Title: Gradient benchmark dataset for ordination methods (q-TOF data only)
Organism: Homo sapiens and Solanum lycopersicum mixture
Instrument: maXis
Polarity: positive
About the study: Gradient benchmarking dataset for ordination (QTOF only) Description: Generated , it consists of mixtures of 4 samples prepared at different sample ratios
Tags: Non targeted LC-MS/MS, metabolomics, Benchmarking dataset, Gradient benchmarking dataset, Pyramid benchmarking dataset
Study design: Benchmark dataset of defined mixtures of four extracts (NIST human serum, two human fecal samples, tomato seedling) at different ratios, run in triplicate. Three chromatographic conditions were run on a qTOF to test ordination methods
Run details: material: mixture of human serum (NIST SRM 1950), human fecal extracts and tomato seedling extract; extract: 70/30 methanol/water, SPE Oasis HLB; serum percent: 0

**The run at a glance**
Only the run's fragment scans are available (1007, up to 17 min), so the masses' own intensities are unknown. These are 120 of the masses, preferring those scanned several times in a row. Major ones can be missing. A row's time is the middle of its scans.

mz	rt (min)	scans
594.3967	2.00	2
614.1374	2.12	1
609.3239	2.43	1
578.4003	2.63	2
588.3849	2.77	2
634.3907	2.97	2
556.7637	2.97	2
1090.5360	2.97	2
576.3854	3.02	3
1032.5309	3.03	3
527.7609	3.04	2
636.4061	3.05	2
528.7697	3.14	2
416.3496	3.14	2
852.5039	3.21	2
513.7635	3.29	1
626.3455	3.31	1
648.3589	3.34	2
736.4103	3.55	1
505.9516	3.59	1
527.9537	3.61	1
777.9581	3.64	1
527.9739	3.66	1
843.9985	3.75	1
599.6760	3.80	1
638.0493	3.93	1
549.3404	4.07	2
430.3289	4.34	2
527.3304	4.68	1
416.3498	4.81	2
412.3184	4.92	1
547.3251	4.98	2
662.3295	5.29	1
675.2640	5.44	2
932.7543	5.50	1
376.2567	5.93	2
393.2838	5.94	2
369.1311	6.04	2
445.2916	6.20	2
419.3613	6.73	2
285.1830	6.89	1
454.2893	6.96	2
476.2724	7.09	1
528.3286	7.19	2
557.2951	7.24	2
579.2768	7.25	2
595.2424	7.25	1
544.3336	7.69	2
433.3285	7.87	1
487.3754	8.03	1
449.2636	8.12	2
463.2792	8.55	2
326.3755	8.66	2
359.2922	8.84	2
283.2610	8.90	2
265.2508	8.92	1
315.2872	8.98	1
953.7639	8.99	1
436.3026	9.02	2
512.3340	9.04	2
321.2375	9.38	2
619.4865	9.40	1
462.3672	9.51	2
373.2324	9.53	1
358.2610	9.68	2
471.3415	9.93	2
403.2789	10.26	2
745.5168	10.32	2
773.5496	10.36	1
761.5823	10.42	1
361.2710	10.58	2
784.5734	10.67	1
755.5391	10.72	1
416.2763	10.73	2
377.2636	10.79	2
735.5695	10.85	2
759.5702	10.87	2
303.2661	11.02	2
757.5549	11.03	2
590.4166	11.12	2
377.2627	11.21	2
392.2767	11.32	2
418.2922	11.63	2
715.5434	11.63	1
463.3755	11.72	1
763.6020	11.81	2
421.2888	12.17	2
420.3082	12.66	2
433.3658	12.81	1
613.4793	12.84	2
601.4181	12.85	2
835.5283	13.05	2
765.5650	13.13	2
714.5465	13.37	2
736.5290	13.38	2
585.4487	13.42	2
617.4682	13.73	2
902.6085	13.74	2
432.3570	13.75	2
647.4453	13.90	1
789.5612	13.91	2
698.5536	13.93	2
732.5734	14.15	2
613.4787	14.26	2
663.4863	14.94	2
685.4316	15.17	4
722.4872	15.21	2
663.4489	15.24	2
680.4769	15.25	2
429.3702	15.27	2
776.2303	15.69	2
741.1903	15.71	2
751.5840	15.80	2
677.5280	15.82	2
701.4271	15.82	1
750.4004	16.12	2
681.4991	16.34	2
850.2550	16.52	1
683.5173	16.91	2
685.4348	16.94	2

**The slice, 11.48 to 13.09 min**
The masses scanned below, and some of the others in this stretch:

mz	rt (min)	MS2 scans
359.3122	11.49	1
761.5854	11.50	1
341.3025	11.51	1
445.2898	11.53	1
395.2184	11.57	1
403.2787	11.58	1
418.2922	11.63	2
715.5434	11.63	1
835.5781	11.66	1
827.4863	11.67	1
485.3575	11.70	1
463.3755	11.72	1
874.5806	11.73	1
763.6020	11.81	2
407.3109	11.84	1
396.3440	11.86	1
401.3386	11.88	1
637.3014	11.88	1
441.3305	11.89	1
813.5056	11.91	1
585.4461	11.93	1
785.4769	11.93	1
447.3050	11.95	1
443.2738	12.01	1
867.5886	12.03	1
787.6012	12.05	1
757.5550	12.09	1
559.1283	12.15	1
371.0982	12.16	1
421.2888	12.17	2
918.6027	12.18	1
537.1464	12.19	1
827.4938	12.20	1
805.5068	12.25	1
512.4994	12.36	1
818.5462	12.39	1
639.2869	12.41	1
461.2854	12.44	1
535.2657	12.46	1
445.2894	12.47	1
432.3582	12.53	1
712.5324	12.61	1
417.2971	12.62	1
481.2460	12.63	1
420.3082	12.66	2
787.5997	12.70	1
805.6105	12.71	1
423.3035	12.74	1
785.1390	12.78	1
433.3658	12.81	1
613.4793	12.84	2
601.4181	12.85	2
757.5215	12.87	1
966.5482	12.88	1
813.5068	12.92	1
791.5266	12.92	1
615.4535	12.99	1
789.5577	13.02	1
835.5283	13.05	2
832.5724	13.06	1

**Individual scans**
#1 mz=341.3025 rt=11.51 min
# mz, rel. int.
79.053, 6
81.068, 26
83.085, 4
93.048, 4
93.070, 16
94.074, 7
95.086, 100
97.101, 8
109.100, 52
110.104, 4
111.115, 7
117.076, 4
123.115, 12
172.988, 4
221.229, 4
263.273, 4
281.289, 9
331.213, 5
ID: The ion is C21H41O3+. This scan alone may not settle the call. (p = 0.96).
Annotated peaks: 79.053 = C6H7+ | 83.085 = C6H11+ | 93.070 = C7H9+ | 95.086 = C7H11+ | 97.101 = C7H13+ | 109.100 = C8H13+

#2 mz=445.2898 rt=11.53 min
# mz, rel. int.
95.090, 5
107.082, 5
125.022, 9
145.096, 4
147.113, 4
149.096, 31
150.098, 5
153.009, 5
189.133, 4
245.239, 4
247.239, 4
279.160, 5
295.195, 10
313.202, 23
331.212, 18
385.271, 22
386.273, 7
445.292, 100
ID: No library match. No confident formula. Losses from the precursor: C2H4O2 to 385.271. Low-mass fragments fit 149.096 C10H13O+, 147.113 C6H15N2O2+, 145.096 C6H13N2O2+.

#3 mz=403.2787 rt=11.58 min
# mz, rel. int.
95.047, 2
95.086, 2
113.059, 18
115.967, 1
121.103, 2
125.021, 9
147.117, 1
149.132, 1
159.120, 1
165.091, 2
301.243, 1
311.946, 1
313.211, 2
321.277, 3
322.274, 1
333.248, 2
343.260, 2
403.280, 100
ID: Ion formula probably C23H40NaO4+. (p = 0.55).
Annotated peaks: 95.047 = C4H8NaO+ | 95.086 = C7H11+ | 113.059 = C6H9O2+ | 125.021 = C4H6NaO3+ | 147.117 = C11H15+ | 149.132 = C11H17+ | 165.091 = C10H13O2+ | 321.277 = C21H37O2+ loss of C2H3NaO2 | 343.260 = C21H36NaO2+ loss of C2H4O2 | 403.280 = precursor

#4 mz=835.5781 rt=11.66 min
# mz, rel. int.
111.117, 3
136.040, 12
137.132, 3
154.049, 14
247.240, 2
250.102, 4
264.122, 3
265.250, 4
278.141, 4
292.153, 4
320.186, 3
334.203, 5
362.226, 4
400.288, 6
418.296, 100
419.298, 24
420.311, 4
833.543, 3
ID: Ion formula probably C50H79N2O8+. This ion alone may not settle the call. (p = 0.71).
Annotated peaks: 154.049 = C7H8NO3+ | 292.153 = C16H22NO4+ | 418.296 = C28H38N2O+•

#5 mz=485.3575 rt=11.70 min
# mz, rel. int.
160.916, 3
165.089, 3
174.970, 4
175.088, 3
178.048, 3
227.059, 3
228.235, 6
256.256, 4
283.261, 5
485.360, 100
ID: The ion is C29H50NaO4+. This ion alone may not settle the call.

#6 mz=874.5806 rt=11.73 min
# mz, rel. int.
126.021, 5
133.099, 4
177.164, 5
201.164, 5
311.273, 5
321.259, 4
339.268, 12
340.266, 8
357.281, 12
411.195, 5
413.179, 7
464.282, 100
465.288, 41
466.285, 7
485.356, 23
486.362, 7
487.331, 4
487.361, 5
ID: Ion C50H84NO9S+, likely [M+H]+ of C50H83NO9S; structure open. (p = 0.87). Likely class: Steroids and steroid derivatives.
Annotated peaks: 126.021 = C2H8NO3S+ | 177.164 = C13H21+ | 201.164 = C15H21+ | 311.273 = C23H35+ | 339.268 = C24H35O+ | 340.266 = C20H38NOS+ | 357.281 = C21H41O2S+ | 411.195 = C28H27O3+ | 413.179 = C20H29O9+ | 464.282 = C26H42NO4S+
Candidates for C50H83NO9S [M+H]+, with the chance of each: CC(CCC(=O)OC1CCC2(C)C(CCC3C2CC(O)C2(C)C(C(C)CCC(=O)NCCS(=O)(=O)O)CCC32)C1)C1CCC2C3C(O)CC4CC(O)CCC4(C)C3CCC12C: 18% | CC(CCC(=O)OC1CCC2(C)C(C1)CC(O)C1C2CCC2(C)C(C(C)CCC(=O)NCCS(=O)(=O)O)CCC12)C1CCC2C3C(O)CC4CC(O)CCC4(C)C3CCC12C: 10% | CC(CCC(=O)OC1CC2CC(O)CCC2(C)C2CCC3(C)C(C(C)CCC(=O)NCCS(=O)(=O)O)CCC3C12)C1CCC2C3C(O)CC4CC(O)CCC4(C)C3CCC12C: 4% | not listed: 68%

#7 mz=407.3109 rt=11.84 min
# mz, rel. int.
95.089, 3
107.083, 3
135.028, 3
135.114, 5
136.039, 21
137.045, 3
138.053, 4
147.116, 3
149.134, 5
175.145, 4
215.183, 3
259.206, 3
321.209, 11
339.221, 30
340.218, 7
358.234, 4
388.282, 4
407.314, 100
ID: The ion is C23H44NaO4+. This ion alone may not settle the call.

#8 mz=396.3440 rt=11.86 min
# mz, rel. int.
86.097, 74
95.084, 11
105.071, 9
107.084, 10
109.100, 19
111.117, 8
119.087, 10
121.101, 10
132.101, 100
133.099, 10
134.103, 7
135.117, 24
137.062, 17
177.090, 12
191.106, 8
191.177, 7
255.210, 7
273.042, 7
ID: A weak lead: FA 18:1 amide of leucine, C24H45NO3, [M+H]+. This scan alone may not settle the call. (p = 0.61).
Annotated peaks: 86.097 = C5H12N+ | 95.084 = C7H11+ | 111.117 = C8H15+ | 121.101 = C9H13+ | 132.101 = C6H14NO2+ | 135.117 = C10H15+ | 177.090 = C11H13O2+ | 191.106 = C12H15O2+

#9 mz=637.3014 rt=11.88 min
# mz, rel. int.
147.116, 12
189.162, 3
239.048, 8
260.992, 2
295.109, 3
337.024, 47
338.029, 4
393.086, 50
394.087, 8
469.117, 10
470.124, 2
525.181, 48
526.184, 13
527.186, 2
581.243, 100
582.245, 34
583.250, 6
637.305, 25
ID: Ion formula probably C33H51O8P2+. (p = 0.58).
Annotated peaks: 147.116 = C11H15+ | 337.024 = C11H15O8P2+ | 393.086 = C15H23O8P2+ | 469.117 = C21H27O8P2+ | 581.243 = C29H43O8P2+ loss of C4H8 | 637.305 = precursor
Candidates for C33H50O8P2 [M+H]+, with the chance of each: CC(C)(C)c1ccc(OP2(=O)OCC3(CO2)COP(=O)(Oc2ccc(C(C)(C)C)cc2C(C)(C)C)OC3)c(C(C)(C)C)c1: 47% | not listed: 53%

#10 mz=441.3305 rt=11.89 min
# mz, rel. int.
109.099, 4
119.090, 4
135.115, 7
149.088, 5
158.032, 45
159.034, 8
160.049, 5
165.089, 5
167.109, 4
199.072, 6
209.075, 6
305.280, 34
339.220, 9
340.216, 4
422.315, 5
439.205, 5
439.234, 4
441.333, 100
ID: Ion formula probably C27H46NaO3+.

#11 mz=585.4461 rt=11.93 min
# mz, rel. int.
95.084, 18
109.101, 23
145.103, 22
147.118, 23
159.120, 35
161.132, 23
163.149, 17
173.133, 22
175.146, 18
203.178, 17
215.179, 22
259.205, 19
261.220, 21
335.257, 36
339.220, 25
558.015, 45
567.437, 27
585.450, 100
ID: The ion is C37H61O5+. This scan alone may not settle the call.

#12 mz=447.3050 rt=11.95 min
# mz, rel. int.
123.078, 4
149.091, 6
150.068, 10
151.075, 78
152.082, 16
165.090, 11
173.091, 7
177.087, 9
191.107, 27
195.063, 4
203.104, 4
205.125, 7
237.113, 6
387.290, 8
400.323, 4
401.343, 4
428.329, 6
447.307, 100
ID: Ion formula probably C25H44NaO5+. This ion alone may not settle the call. (p = 0.68).
Annotated peaks: 123.078 = C6H12NaO+ | 151.075 = C9H11O2+ | 152.082 = C9H12O2+• | 165.090 = C10H13O2+ | 203.104 = C11H16NaO2+ | 447.307 = precursor

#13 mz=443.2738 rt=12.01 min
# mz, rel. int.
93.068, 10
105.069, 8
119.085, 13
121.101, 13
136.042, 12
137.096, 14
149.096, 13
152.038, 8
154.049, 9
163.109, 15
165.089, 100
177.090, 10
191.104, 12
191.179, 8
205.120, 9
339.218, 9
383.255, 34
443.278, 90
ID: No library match. No confident formula. Losses from the precursor: C2H4O2 to 383.255. Low-mass fragments fit 149.096 C10H13O+, 137.096 C9H13O+, 119.085 C9H11+.

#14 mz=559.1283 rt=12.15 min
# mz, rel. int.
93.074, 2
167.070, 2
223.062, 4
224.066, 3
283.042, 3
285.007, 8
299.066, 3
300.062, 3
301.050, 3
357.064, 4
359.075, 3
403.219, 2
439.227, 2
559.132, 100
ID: Likely siloxane background ion. This scan alone may not settle the call. (p = 0.93)

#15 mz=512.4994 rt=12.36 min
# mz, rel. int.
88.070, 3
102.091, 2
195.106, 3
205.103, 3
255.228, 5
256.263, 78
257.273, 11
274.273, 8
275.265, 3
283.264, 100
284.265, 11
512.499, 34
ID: The ion is C32H66NO3+. This scan alone may not settle the call.

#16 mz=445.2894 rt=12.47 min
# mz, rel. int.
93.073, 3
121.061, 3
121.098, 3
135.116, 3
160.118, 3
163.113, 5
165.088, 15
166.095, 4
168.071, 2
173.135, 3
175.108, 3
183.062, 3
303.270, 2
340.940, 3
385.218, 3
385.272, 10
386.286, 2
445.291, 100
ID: Ion formula probably C25H42NaO5+.

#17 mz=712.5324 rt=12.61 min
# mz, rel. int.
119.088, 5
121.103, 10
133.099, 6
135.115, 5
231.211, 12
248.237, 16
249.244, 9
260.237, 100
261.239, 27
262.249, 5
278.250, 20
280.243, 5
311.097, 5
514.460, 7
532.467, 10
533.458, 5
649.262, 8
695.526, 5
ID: A weak lead: HexCer 34:3;O3, C40H73NO9, [M+H]+. This scan alone may not settle the call. (p = 0.89).
Annotated peaks: 248.237 = C17H30N+ | 260.237 = C18H30N+ | 514.460 = C34H60NO2+

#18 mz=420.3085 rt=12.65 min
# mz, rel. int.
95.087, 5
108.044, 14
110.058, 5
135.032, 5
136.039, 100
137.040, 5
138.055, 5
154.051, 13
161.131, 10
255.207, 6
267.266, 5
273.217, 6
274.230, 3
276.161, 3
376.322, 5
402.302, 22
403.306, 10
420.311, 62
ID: Ion C25H42NO4+, likely [M+H]+ of C25H41NO4; structure open. This scan alone may not settle the call. (p = 0.77).
Annotated peaks: 108.044 = C6H6NO+ | 136.039 = C7H6NO2+ | 138.055 = C7H8NO2+ | 161.131 = C12H17+ | 420.311 = precursor

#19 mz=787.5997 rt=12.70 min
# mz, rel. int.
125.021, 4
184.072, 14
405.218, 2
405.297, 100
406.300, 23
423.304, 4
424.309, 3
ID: Ion formula probably C46H84NaO8+. This ion alone may not settle the call. (p = 0.81).
Annotated peaks: 125.021 = C4H6NaO3+ | 405.297 = C23H42NaO4+ | 423.304 = C32H39+

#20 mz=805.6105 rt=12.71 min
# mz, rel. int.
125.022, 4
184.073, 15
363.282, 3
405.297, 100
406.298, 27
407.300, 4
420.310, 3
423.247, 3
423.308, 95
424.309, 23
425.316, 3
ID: Ion formula probably C46H86NaO9+. This ion alone may not settle the call. (p = 0.73)

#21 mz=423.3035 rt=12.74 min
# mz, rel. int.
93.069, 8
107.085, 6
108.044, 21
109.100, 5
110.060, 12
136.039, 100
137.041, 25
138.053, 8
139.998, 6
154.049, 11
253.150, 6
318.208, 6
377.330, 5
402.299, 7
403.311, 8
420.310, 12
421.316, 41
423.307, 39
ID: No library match. No confident formula. Low-mass fragments fit 110.060 C6H8NO+, 108.044 C6H6NO+, 107.085 C8H11+, 93.069 C7H9+.

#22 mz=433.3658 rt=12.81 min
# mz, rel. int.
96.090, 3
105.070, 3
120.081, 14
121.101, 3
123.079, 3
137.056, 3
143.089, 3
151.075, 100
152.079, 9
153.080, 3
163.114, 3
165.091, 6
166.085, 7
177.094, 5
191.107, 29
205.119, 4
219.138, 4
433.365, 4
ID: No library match. Tentative formulas, best first: C28H49O3+ 0.49. Low-mass fragments fit 165.091 C10H13O2+, 151.075 C9H11O2+, 120.081 C8H10N+.

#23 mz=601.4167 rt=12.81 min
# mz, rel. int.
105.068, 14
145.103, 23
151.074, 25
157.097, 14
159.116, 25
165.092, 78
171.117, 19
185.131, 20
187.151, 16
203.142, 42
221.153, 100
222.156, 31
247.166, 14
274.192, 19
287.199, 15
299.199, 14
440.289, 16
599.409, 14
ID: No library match. No confident formula. Low-mass fragments fit 171.117 C13H15+, 159.116 C12H15+.

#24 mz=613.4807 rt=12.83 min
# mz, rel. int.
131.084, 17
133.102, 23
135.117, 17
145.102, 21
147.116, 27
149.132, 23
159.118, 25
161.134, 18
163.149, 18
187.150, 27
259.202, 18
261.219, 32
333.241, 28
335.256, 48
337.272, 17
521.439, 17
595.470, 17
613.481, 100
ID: The ion is C39H65O5+. This scan alone may not settle the call.

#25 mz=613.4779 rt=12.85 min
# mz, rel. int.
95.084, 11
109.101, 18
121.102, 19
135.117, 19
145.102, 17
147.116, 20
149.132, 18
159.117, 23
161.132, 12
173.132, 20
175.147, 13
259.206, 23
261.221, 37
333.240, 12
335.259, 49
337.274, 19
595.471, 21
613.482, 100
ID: The ion is C39H65O5+. (p = 1.00).
Annotated peaks: 95.084 = C7H11+ | 109.101 = C8H13+ | 121.102 = C9H13+ | 135.117 = C10H15+ | 147.116 = C11H15+ | 149.132 = C11H17+ | 159.117 = C12H15+ | 161.132 = C12H17+ | 173.132 = C13H17+ | 175.147 = C13H19+ | 259.206 = C18H27O+ | 261.221 = C18H29O+ | 337.274 = C21H37O3+ | 595.471 = C39H63O4+ loss of H2O | 613.482 = precursor

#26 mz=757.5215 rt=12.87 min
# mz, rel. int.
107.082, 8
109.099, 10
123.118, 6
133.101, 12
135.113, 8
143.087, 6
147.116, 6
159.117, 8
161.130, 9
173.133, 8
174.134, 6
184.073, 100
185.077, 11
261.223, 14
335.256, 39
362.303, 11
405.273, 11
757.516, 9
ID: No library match. No confident formula. Low-mass fragments fit 159.117 C12H15+, 147.116 C11H15+, 133.101 C10H13+, 107.082 C3H11N2O2+.

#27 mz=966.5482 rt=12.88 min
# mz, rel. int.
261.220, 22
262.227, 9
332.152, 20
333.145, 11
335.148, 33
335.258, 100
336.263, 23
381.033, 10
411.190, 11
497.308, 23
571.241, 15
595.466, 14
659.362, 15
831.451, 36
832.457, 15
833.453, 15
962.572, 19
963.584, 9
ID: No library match. No confident formula.

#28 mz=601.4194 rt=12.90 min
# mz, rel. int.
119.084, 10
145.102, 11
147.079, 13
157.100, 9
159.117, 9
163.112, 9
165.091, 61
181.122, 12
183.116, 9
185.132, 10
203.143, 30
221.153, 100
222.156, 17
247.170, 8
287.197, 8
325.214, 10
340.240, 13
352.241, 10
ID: Ion formula probably C40H57O4+. (p = 0.79).
Annotated peaks: 119.084 = C9H11+ | 147.079 = C10H11O+ | 163.112 = C11H15O+ | 165.091 = C10H13O2+ | 181.122 = C11H17O2+ | 183.116 = C14H15+ | 185.132 = C14H17+ | 203.143 = C14H19O+ | 221.153 = C14H21O2+ | 325.214 = C22H29O2+ | 340.240 = C23H32O2+•

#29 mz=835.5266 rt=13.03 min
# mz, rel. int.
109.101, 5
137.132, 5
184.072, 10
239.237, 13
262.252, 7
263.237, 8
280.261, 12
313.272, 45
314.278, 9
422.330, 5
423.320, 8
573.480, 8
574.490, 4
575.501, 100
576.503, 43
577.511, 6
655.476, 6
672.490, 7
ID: A weak lead: PI 34:2, C43H79O13P, [M+H]+. (p = 0.65).
Annotated peaks: 109.101 = C8H13+ | 137.132 = C10H17+ | 575.501 = C37H67O4+ | 655.476 = C37H67O9+

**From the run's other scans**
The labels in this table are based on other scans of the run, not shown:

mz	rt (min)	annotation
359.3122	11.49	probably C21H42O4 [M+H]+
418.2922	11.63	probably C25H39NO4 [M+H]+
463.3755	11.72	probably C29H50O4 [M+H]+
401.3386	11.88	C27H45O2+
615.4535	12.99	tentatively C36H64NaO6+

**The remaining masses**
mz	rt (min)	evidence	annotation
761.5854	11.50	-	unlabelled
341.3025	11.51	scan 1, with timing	probably [M+H-H2O]+ of the molecule that gives 359.3122 (C21H42O4)
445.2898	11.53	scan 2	unlabelled
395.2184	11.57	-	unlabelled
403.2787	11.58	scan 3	tentatively C23H40NaO4+
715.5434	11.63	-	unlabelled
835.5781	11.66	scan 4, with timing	probably [2M+H]+ of the molecule that gives 418.2922 (C25H39NO4)
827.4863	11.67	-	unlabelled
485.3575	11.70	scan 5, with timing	probably [M+Na]+ of the molecule that gives 463.3755 (C29H50O4)
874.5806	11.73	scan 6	probably C50H83NO9S [M+H]+
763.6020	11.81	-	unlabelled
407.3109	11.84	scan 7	probably C23H44NaO4+
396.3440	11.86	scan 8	tentatively FA 18:1 amide of leucine, C24H45NO3 [M+H]+
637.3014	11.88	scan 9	tentatively C33H51O8P2+
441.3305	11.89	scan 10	tentatively C27H46NaO3+
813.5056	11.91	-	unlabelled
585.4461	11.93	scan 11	probably C37H61O5+
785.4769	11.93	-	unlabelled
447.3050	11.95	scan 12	tentatively C25H44NaO5+
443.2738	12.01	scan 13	unlabelled
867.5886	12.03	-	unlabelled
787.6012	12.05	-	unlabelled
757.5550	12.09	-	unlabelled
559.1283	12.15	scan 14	probably a siloxane background ion
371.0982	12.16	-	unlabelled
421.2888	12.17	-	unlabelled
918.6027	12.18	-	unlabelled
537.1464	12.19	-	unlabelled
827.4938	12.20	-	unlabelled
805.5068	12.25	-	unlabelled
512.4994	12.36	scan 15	probably C32H66NO3+
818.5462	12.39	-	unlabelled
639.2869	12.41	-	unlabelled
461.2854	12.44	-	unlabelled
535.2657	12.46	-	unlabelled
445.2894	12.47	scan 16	tentatively C25H42NaO5+
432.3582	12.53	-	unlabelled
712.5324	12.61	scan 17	tentatively HexCer 34:3;O3, C40H73NO9 [M+H]+
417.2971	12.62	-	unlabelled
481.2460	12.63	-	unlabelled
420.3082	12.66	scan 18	probably C25H41NO4 [M+H]+
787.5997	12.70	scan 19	tentatively C46H84NaO8+
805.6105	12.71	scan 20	tentatively C46H86NaO9+
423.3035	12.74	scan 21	unlabelled
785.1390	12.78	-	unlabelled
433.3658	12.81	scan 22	unlabelled
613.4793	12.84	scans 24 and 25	probably C39H65O5+
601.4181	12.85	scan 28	tentatively C40H57O4+
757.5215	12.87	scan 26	unlabelled
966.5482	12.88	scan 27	unlabelled
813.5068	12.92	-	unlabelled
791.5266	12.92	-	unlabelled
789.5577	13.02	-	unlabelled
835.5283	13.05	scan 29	tentatively PI 34:2, C43H79O13P [M+H]+
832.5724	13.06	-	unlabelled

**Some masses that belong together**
- At 11.49 min, 2 masses probably come from one molecule, C21H42O4: 359.3122 [M+H]+ and 341.3025 [M+H-H2O]+.
- At 11.63 min, 2 masses probably come from one molecule, C25H39NO4: 418.2922 [M+H]+ and 835.5781 [2M+H]+.
- At 11.72 min, 2 masses probably come from one molecule, C29H50O4: 463.3755 [M+H]+ and 485.3575 [M+Na]+.